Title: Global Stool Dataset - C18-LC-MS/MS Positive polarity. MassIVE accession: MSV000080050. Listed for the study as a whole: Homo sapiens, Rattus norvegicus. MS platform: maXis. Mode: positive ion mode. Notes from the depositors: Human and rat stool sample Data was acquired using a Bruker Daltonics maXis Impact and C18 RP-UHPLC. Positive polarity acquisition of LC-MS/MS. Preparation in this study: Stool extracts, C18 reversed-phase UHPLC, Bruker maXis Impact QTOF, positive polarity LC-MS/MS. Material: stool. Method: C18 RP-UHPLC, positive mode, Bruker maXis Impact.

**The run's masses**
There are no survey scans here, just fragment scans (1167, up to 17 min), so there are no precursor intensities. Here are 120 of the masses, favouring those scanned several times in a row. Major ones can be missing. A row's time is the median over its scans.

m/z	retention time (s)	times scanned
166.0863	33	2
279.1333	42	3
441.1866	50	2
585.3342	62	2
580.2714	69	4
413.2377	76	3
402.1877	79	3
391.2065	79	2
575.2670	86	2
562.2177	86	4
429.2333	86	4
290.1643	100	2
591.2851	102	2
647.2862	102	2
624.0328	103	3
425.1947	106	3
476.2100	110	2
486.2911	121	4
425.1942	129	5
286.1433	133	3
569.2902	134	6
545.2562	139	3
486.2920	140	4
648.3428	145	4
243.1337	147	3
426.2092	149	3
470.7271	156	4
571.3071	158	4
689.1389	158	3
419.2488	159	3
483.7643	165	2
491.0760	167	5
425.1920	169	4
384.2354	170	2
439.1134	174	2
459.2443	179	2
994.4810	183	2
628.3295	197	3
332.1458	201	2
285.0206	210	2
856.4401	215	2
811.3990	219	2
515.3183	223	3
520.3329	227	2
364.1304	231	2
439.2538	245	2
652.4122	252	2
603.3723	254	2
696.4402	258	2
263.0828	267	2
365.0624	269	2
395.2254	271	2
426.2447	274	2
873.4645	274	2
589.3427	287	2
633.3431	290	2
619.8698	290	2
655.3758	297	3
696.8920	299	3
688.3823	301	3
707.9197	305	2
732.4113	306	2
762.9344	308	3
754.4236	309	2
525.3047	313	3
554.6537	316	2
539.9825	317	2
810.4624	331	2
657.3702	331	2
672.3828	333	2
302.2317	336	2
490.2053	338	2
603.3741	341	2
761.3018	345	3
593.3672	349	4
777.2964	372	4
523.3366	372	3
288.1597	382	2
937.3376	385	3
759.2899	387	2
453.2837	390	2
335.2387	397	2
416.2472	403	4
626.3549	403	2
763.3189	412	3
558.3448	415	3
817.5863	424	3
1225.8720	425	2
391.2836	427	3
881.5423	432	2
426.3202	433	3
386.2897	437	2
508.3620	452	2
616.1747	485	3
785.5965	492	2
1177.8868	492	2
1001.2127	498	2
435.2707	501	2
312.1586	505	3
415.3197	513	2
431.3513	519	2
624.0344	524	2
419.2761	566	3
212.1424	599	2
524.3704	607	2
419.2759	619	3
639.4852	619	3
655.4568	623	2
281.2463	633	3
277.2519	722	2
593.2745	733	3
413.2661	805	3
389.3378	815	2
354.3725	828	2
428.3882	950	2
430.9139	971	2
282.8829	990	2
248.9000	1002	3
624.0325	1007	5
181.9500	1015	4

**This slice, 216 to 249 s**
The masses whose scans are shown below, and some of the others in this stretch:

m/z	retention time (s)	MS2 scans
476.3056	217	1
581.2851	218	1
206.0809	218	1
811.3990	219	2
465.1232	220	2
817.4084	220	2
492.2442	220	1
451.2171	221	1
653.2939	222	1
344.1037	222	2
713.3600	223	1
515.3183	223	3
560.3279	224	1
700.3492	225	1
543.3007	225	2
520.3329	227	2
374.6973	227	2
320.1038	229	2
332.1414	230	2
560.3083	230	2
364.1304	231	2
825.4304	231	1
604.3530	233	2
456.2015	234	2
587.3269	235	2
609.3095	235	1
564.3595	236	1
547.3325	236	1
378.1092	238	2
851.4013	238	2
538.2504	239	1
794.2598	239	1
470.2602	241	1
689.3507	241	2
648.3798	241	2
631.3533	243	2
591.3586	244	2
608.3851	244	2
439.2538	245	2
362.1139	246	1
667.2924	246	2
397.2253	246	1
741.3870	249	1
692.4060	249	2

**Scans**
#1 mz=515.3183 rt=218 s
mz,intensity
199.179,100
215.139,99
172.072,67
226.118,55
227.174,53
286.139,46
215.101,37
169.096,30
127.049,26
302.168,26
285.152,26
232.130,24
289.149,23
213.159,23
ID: Small ions: 127.049 C5H7N2O2+. No formula scored well. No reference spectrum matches.

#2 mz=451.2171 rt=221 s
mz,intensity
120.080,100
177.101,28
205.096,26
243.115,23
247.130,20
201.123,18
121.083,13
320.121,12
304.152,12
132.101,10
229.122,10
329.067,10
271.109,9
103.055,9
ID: Small ions: 120.080 C8H10N+, 103.055 C8H7+. Often a marker: 120.080 (phenylalanine immonium); isomers are possible. No formula scored well. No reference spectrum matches.

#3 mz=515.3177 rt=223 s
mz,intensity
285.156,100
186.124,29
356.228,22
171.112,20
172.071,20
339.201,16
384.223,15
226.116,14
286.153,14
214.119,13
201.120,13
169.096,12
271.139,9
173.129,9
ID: Best ion formula, uncertain: C23H43N6O7+. (p = 0.54).
Peak formulas, by exact mass: 384.223 C17H30N5O5+; 356.228 C16H30N5O4+; 339.201 C16H27N4O4+; 285.156 C12H21N4O4+; 271.139 C11H19N4O4+; 186.124 C8H16N3O2+; 172.071 C6H10N3O3+; 171.112 C8H15N2O2+; 169.096 C8H13N2O2+

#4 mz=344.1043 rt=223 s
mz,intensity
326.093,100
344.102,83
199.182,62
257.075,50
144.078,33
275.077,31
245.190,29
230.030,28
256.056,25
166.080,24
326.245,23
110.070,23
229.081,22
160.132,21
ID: Neutral losses: H2O to 326.093. Small ions: 110.070 C5H8N3+. Often a marker: 110.070 (histidine immonium); isomers are possible. No formula scored well. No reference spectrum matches.

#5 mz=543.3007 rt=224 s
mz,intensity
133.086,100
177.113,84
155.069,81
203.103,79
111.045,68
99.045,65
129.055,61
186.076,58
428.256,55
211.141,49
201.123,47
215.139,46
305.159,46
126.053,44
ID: Small ions: 129.055 C6H9O3+. No formula scored well. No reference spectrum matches.

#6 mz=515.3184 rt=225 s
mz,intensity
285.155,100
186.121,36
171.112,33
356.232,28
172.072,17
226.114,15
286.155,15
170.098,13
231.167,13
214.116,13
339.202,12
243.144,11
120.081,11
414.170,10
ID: Best ion formula, uncertain: C23H43N6O7+. (p = 0.53).
Peak formulas, by exact mass: 356.232 C21H30N3O2+; 339.202 C16H27N4O4+; 285.155 C12H21N4O4+; 243.144 C10H19N4O3+; 226.114 C5H16N5O5+; 172.072 C6H10N3O3+; 171.112 C8H15N2O2+; 120.081 C8H10N+

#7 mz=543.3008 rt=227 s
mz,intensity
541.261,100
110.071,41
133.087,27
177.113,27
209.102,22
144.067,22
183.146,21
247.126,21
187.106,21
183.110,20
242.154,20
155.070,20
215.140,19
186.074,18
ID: Ion formula C24H47O13+; adduct and structure open. A better scan would help confirm this. Some main peaks are unassigned, so the spectrum may be mixed.

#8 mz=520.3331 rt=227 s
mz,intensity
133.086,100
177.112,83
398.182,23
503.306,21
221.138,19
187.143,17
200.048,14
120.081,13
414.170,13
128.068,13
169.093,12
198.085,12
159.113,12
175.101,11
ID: Likely undecaethylene glycol, OCCOCCOCCOCCOCCOCCOCCOCCOCCOCCOCCO (C22H46O12, [M+NH4]+). (p = 0.82). Class: Organooxygen compounds.
Possible structures for C22H46O12 [M+NH4]+ (probability): undecaethylene glycol, OCCOCCOCCOCCOCCOCCOCCOCCOCCOCCOCCO (82%); something else (18%)
Peak formulas, by exact mass: 503.306 C22H47O12+ (loss of NH3); 221.138 C10H21O5+ (piece *CCOCCOCCOCCOCCO); 177.112 C8H17O4+ (piece *CCOCCOCCOCCO); 133.086 C6H13O3+ (piece *CCOCCOCCO)

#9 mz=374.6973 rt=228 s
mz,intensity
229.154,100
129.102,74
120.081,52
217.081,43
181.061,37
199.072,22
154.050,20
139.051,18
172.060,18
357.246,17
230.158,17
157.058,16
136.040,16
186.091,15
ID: Small ions: 154.050 C7H8NO3+, 120.081 C8H10N+. Often a marker: 120.081 (phenylalanine immonium); isomers are possible. No formula scored well. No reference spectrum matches.

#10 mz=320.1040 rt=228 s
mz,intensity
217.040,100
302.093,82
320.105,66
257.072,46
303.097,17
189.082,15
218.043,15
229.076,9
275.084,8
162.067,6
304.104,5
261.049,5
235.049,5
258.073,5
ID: [M+H]+ of C15H14FN3O4; best candidate, uncertain: NC(=O)CNc1cc2c(cc1F)c(=O)c(C(=O)O)cn2C1CC1. (p = 0.54).
Possible structures for C15H14FN3O4 [M+H]+ (probability): NC(=O)CNc1cc2c(cc1F)c(=O)c(C(=O)O)cn2C1CC1 (54%); something else (46%)
Peak formulas, by exact mass: 320.105 C15H15FN3O4+ precursor; 302.093 C15H13FN3O3+ (loss of H2O); 257.072 C14H10FN2O2+ (loss of CH5NO2); 229.076 C13H10FN2O+ (loss of C2H5NO3); 189.082 C11H10FN2+

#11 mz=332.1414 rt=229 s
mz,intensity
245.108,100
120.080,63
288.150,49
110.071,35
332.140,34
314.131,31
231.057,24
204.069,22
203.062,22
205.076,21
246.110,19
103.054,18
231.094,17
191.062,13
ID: Ion C17H19FN3O3+, likely [M+H]+ of C17H18FN3O3; structure open. (p = 0.95). Class: Quinolines and derivatives.
Peak formulas, by exact mass: 332.140 C17H19FN3O3+ precursor; 314.131 C17H17FN3O2+ (loss of H2O); 288.150 C16H19FN3O+ (loss of CO2); 231.057 C12H8FN2O2+; 203.062 C11H8FN2O+; 120.080 C8H10N+; 103.054 C8H7+

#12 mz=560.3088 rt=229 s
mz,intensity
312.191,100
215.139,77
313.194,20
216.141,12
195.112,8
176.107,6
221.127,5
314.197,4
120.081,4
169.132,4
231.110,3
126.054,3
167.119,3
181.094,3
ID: Ion C28H42N5O7+, likely [M+H]+ of C28H41N5O7; structure open. (p = 0.97). Class: Polypeptides.
Possible structures for C28H41N5O7 [M+H]+ (probability): CC(C)C(NC(=O)C1CCCN1C(=O)C1CCCN1C(=O)C(NC(=O)C(N)Cc1ccccc1)C(C)O)C(=O)O (in silico) (22%); something else (78%)
Peak formulas, by exact mass: 312.191 C15H26N3O4+; 215.139 C10H19N2O3+; 195.112 C10H15N2O2+; 176.107 C11H14NO+; 120.081 C8H10N+

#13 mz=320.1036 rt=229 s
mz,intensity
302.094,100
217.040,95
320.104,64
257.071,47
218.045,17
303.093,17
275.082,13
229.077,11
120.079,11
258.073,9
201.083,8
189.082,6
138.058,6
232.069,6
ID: [M+H]+ of C15H14FN3O4; best candidate, uncertain: NC(=O)CNc1cc2c(cc1F)c(=O)c(C(=O)O)cn2C1CC1. (p = 0.53). Class: Quinolines and derivatives.
Possible structures for C15H14FN3O4 [M+H]+ (probability): NC(=O)CNc1cc2c(cc1F)c(=O)c(C(=O)O)cn2C1CC1 (53%); something else (47%)
Peak formulas, by exact mass: 320.104 C15H15FN3O4+ precursor; 302.094 C15H13FN3O3+ (loss of H2O); 275.082 C14H12FN2O3+ (loss of CH3NO); 257.071 C14H10FN2O2+ (loss of CH5NO2); 229.077 C13H10FN2O+ (loss of C2H5NO3); 217.040 C11H6FN2O2+; 201.083 C12H10FN2+; 189.082 C11H10FN2+

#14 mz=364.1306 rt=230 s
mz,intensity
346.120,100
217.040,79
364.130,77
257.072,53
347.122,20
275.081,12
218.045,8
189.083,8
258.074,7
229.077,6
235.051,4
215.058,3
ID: Ion C17H19FN3O5+, likely [M+H]+ of C17H18FN3O5; structure open. (p = 0.91).
Peak formulas, by exact mass: 364.130 C17H19FN3O5+ precursor; 346.120 C17H17FN3O4+ (loss of H2O); 257.072 C14H10FN2O2+; 229.077 C13H10FN2O+; 189.083 C11H10FN2+

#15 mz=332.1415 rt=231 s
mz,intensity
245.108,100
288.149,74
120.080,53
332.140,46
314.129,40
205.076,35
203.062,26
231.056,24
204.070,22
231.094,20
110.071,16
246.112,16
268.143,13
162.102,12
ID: Ion C17H19FN3O3+, likely [M+H]+ of C17H18FN3O3; structure open. (p = 0.96). Class: Quinolines and derivatives.
Peak formulas, by exact mass: 332.140 C17H19FN3O3+ precursor; 314.129 C17H17FN3O2+ (loss of H2O); 288.149 C16H19FN3O+ (loss of CO2); 268.143 C16H18N3O+ (loss of CHFO2); 245.108 C14H14FN2O+ (loss of C3H5NO2); 231.094 C13H12FN2O+; 231.056 C12H8FN2O2+; 204.070 C11H9FN2O+•; 203.062 C11H8FN2O+; 162.102 C9H12N3+; 120.080 C8H10N+

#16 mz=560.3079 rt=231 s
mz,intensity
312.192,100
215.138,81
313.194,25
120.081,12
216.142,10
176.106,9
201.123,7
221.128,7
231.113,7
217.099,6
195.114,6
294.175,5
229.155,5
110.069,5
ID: Ion C28H42N5O7+, likely [M+H]+ of C28H41N5O7; structure open. (p = 0.95). Class: Polypeptides.
Possible structures for C28H41N5O7 [M+H]+ (probability): CC(C)C(NC(=O)C1CCCN1C(=O)C1CCCN1C(=O)C(NC(=O)C(N)Cc1ccccc1)C(C)O)C(=O)O (in silico) (22%); something else (78%)
Peak formulas, by exact mass: 312.192 C15H26N3O4+; 294.175 C10H24N5O5+; 231.113 C13H15N2O2+; 229.155 C11H21N2O3+; 221.128 C12H17N2O2+; 215.138 C10H19N2O3+; 201.123 C9H17N2O3+; 176.106 C11H14NO+; 120.081 C8H10N+

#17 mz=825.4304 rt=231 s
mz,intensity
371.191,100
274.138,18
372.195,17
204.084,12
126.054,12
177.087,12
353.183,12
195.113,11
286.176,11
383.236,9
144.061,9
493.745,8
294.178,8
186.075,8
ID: Ion C35H62N8NaO13+, likely [M+Na]+ of C35H62N8O13; structure open. This ion alone may not settle the call. (p = 0.81).
Peak formulas, by exact mass: 126.054 C6H8NO2+

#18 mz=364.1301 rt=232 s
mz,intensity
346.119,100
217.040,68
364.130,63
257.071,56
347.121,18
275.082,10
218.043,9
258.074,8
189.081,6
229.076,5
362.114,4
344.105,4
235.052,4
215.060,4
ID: Ion C17H19FN3O5+, likely [M+H]+ of C17H18FN3O5; structure open. (p = 0.90).
Peak formulas, by exact mass: 364.130 C17H19FN3O5+ precursor; 346.119 C17H17FN3O4+ (loss of H2O); 257.071 C14H10FN2O2+; 235.052 C11H8FN2O3+; 189.081 C11H10FN2+

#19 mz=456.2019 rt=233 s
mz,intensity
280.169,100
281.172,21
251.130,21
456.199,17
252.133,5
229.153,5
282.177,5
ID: Ion C25H30NO7+, likely [M+H]+ of C25H29NO7; structure open. A better scan would help confirm this. (p = 0.77).
Possible structures for C25H29NO7 [M+H]+ (probability): CNCCC=C1c2ccccc2CC(OC2OC(C(=O)O)C(O)C(O)C2O)c2ccccc21 (47%); CN(CCC=C1c2ccccc2CC(O)c2ccccc21)C1OC(C(=O)O)C(O)C(O)C1O (10%); something else (43%)
Peak formulas, by exact mass: 456.199 C25H30NO7+ precursor; 280.169 C19H22NO+; 251.130 C17H17NO+•

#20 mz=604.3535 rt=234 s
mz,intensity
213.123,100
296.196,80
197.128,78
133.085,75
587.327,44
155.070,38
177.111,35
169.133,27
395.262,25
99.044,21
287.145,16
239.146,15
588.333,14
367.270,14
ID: Ion C26H54NO14+, likely [M+NH4]+ of C26H50O14; structure open. A better scan would help confirm this. (p = 0.72).
Peak formulas, by exact mass: 587.327 C26H51O14+ (loss of NH3); 395.262 C19H39O8+; 367.270 C18H39O7+; 296.196 C17H28O4+•; 177.111 C8H17O4+; 155.070 C8H11O3+; 133.085 C6H13O3+; 99.044 C5H7O2+

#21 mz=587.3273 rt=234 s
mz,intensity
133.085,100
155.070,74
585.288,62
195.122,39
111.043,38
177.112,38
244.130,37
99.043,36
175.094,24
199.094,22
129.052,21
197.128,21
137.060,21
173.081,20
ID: Elutes with scan 20, and the two masses fit one molecule, C26H50O14, as [M+NH4]+ there and [M+H]+ here. From this scan alone: Small ions: 155.070 C8H11O3+, 137.060 C8H9O2+. No formula scored well. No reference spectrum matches.

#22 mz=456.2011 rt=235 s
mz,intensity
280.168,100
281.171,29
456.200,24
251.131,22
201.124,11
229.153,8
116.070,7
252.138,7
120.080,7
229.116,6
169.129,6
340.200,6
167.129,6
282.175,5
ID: Best ion formula, uncertain: C25H30NO7+. (p = 0.62).
Peak formulas, by exact mass: 456.200 C25H30NO7+ precursor; 280.168 C19H22NO+; 252.138 C17H18NO+; 251.131 C17H17NO+•; 120.080 C8H10N+; 116.070 C5H10NO2+

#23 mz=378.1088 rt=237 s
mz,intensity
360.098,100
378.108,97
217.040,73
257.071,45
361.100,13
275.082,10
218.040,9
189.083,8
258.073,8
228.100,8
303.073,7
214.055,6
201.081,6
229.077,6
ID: Ion C17H17FN3O6+, likely [M+H]+ of C17H16FN3O6; structure open. (p = 0.92). Class: Carboxylic acids and derivatives.
Possible structures for C17H16FN3O6 [M+H]+ (probability): O=C(O)CNC(=O)CNc1cc2c(cc1F)c(=O)c(C(=O)O)cn2C1CC1 (in silico) (11%); something else (89%)
Peak formulas, by exact mass: 378.108 C17H17FN3O6+ precursor; 360.098 C17H15FN3O5+ (loss of H2O); 275.082 C14H12FN2O3+; 257.071 C14H10FN2O2+; 228.100 C14H14NO2+

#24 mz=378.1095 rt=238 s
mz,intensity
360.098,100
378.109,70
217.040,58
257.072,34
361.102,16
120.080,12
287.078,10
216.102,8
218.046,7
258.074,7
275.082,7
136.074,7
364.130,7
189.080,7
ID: Ion C17H17FN3O6+, likely [M+H]+ of C17H16FN3O6; structure open. (p = 0.90). Class: Carboxylic acids and derivatives.
Possible structures for C17H16FN3O6 [M+H]+ (probability): O=C(O)CNC(=O)CNc1cc2c(cc1F)c(=O)c(C(=O)O)cn2C1CC1 (in silico) (11%); something else (89%)
Peak formulas, by exact mass: 378.109 C17H17FN3O6+ precursor; 360.098 C17H15FN3O5+ (loss of H2O); 275.082 C14H12FN2O3+; 257.072 C14H10FN2O2+; 218.046 C8H9FNO5+; 120.080 C8H10N+

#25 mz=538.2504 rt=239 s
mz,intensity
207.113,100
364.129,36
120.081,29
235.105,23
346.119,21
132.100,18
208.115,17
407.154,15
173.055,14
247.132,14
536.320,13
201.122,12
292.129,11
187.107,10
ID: Small ions: 173.055 C6H9N2O4+, 120.081 C8H10N+. Often a marker: 120.081 (phenylalanine immonium); isomers are possible. No formula scored well. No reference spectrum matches.

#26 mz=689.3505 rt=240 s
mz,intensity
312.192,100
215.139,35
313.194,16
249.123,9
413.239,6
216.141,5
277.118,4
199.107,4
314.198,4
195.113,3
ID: Ion C33H49N6O10+, likely [M+H]+ of C33H48N6O10; structure open. (p = 0.96). Class: Polypeptides.
Possible structures for C33H48N6O10 [M+H]+ (probability): CC(C)C(NC(=O)C1CCCN1C(=O)C1CCCN1C(=O)C(NC(=O)C(Cc1ccccc1)NC(=O)C(N)CCC(=O)O)C(C)O)C(=O)O (in silico) (21%); something else (79%)
Peak formulas, by exact mass: 312.192 C15H26N3O4+; 249.123 C13H17N2O3+; 215.139 C10H19N2O3+; 199.107 C9H15N2O3+

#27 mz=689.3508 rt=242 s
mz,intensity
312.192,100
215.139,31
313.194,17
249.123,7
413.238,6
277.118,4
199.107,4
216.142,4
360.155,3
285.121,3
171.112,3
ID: Ion C33H49N6O10+, likely [M+H]+ of C33H48N6O10; structure open. (p = 0.97).
Possible structures for C33H48N6O10 [M+H]+ (probability): CC(C)C(NC(=O)C1CCCN1C(=O)C1CCCN1C(=O)C(NC(=O)C(Cc1ccccc1)NC(=O)C(N)CCC(=O)O)C(C)O)C(=O)O (in silico) (21%); something else (79%)
Peak formulas, by exact mass: 312.192 C15H26N3O4+; 249.123 C13H17N2O3+; 215.139 C10H19N2O3+

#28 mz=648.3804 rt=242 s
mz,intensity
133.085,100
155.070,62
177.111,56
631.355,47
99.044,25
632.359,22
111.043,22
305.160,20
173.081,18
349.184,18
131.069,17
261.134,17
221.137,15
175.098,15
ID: Ion C28H58NO15+, likely [M+NH4]+ of C28H54O15; structure open. (p = 0.91).
Possible structures for C28H54O15 [M+NH4]+ (probability): OCCOCCOCCOCCOCCOCCOC1COC2C(OCCOCCOCCOCCOCCO)COC12 (in silico) (8%); O=C(O)CCCCC(=O)OCCOCCOCCOCCOCCOCCOCCOCCOCCOCCOCCO (5%); something else (87%)
Peak formulas, by exact mass: 631.355 C28H55O15+ (loss of NH3); 349.184 C16H29O8+; 305.160 C14H25O7+; 261.134 C12H21O6+; 221.137 C10H21O5+; 173.081 C8H13O4+; 155.070 C8H11O3+; 133.085 C6H13O3+; 111.043 C6H7O2+; 99.044 C5H7O2+

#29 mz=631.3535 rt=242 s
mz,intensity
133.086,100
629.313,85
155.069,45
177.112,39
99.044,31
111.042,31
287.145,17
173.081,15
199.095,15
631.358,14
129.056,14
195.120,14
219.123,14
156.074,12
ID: Comes out with scan 28, and together they fit one molecule, C28H54O15, as [M+NH4]+ there and [M+H]+ here. The ion is then C28H55O15+.

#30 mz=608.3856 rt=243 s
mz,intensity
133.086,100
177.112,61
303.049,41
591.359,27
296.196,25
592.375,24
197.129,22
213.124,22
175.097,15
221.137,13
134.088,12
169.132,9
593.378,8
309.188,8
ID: [M+NH4]+ of C26H54O14: HO-PEG13-OH, OCCOCCOCCOCCOCCOCCOCCOCCOCCOCCOCCOCCOCCO. (p = 1.00). Class: Organooxygen compounds.
Possible structures for C26H54O14 [M+NH4]+ (probability): HO-PEG13-OH, OCCOCCOCCOCCOCCOCCOCCOCCOCCOCCOCCOCCOCCO (100%); something else (0%)
Peak formulas, by exact mass: 591.359 C26H55O14+ (loss of NH3); 296.196 C17H28O4+•; 177.112 C8H17O4+ (piece *CCOCCOCCOCCO); 133.086 C6H13O3+ (piece *CCOCCOCCO)

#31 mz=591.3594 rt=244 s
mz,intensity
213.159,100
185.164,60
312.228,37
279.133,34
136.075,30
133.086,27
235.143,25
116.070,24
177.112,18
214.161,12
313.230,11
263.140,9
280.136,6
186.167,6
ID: Elutes with scan 30, and the two masses fit one molecule, C26H54O14, as [M+NH4]+ there and [M+H]+ here. So this ion is probably C26H55O14+.

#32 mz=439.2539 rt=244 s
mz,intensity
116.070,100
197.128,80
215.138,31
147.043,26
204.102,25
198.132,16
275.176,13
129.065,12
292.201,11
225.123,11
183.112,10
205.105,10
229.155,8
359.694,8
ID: Best ion formula, uncertain: C21H35N4O6+. (p = 0.53).
Peak formulas, by exact mass: 292.201 C16H26N3O2+; 275.176 C16H23N2O2+; 229.155 C11H21N2O3+; 225.123 C11H17N2O3+; 215.138 C10H19N2O3+; 204.102 C12H14NO2+; 197.128 C10H17N2O2+; 183.112 C9H15N2O2+; 147.043 C9H7O2+; 116.070 C5H10NO2+

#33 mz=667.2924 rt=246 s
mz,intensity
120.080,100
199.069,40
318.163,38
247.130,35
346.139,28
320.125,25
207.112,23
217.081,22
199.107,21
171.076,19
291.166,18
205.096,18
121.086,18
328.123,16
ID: Small ions: 171.076 C7H11N2O3+, 120.080 C8H10N+. Often a marker: 120.080 (phenylalanine immonium); isomers are possible. No formula scored well. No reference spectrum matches.

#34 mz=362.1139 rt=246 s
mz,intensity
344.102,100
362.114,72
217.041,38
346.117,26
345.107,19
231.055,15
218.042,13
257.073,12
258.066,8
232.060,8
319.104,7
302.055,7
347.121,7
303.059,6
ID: Ion C17H17FN3O5+, likely [M+H]+ of C17H16FN3O5; structure open. (p = 0.73).
Peak formulas, by exact mass: 362.114 C17H17FN3O5+ precursor; 344.102 C17H15FN3O4+ (loss of H2O); 232.060 C12H10NO4+; 217.041 C11H6FN2O2+

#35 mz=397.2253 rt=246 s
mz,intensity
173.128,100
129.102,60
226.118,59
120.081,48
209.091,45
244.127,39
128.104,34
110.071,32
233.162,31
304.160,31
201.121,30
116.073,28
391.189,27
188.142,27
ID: Small ions: 120.081 C8H10N+. Often a marker: 120.081 (phenylalanine immonium); isomers are possible. No formula scored well. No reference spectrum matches.

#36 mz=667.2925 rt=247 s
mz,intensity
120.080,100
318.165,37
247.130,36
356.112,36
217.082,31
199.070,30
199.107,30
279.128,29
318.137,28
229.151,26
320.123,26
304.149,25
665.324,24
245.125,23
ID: Small ions: 120.080 C8H10N+. Often a marker: 120.080 (phenylalanine immonium); isomers are possible. No formula scored well. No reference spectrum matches.

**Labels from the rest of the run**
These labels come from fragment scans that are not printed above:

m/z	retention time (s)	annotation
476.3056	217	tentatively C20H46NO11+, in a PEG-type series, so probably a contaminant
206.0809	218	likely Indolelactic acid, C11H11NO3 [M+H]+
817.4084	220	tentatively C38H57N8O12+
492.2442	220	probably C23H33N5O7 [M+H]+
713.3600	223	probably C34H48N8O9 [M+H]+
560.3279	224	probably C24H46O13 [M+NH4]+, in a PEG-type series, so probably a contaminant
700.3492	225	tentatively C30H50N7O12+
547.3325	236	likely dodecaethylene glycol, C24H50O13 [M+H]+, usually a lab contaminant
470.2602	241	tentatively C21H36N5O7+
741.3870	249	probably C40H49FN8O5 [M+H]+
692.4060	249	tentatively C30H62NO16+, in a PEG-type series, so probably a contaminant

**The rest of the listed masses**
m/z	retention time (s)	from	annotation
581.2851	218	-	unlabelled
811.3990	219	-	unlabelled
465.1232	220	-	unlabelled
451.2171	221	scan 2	unlabelled
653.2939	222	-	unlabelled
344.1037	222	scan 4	unlabelled
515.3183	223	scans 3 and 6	tentatively C23H43N6O7+
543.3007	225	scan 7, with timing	probably [M+H]+ of the molecule that gives 560.3279 (C24H46O13), in a PEG-type series, so probably a contaminant
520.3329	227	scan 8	likely undecaethylene glycol, C22H46O12 [M+NH4]+, usually a lab contaminant
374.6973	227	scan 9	unlabelled
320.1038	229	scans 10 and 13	tentatively NC(=O)CNc1cc2c(cc1F)c(=O)c(C(=O)O)cn2C1CC1, C15H14FN3O4 [M+H]+
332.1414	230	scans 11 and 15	probably C17H18FN3O3 [M+H]+
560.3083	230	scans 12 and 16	probably C28H41N5O7 [M+H]+
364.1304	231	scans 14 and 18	probably C17H18FN3O5 [M+H]+
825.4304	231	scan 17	probably C35H62N8O13 [M+Na]+
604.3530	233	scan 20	probably C26H50O14 [M+NH4]+, in a PEG-type series, so probably a contaminant
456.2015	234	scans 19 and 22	probably C25H29NO7 [M+H]+
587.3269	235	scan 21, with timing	probably [M+H]+ of the molecule that gives 604.3530 (C26H50O14), in a PEG-type series, so probably a contaminant
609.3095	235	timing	probably [M+Na]+ of the molecule that gives 604.3530 (C26H50O14), in a PEG-type series, so probably a contaminant
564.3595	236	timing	probably [M+NH4]+ of the molecule that gives 547.3325 (likely dodecaethylene glycol), usually a lab contaminant
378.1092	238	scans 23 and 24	probably C17H16FN3O6 [M+H]+
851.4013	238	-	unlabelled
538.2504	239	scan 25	unlabelled
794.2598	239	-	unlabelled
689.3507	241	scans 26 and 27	probably C33H48N6O10 [M+H]+
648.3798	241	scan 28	probably C28H54O15 [M+NH4]+, in a PEG-type series, so probably a contaminant
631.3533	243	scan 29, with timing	probably [M+H]+ of the molecule that gives 648.3798 (C28H54O15), in a PEG-type series, so probably a contaminant
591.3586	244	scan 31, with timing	probably [M+H]+ of the molecule that gives 608.3851 (HO-PEG13-OH), usually a lab contaminant
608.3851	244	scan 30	HO-PEG13-OH, C26H54O14 [M+NH4]+, usually a lab contaminant
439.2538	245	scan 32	tentatively C21H35N4O6+
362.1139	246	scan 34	probably C17H16FN3O5 [M+H]+
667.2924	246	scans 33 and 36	unlabelled
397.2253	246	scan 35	unlabelled

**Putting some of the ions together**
- At 224 s, 2 masses probably come from one molecule, C24H46O13, in a PEG-type series, so probably a contaminant: 560.3279 [M+NH4]+ and 543.3007 [M+H]+.
- At 233 s, 3 masses probably come from one molecule, C26H50O14, in a PEG-type series, so probably a contaminant: 604.3530 [M+NH4]+, 587.3269 [M+H]+ and 609.3095 [M+Na]+.
- At 236 s, 2 masses probably come from one molecule, likely dodecaethylene glycol (C24H50O13), usually a lab contaminant: 547.3325 [M+H]+ and 564.3595 [M+NH4]+.
- At 241 s, 2 masses probably come from one molecule, C28H54O15, in a PEG-type series, so probably a contaminant: 648.3798 [M+NH4]+ and 631.3533 [M+H]+.
- At 244 s, 2 masses probably come from one molecule, HO-PEG13-OH (C26H54O14), usually a lab contaminant: 608.3851 [M+NH4]+ and 591.3586 [M+H]+.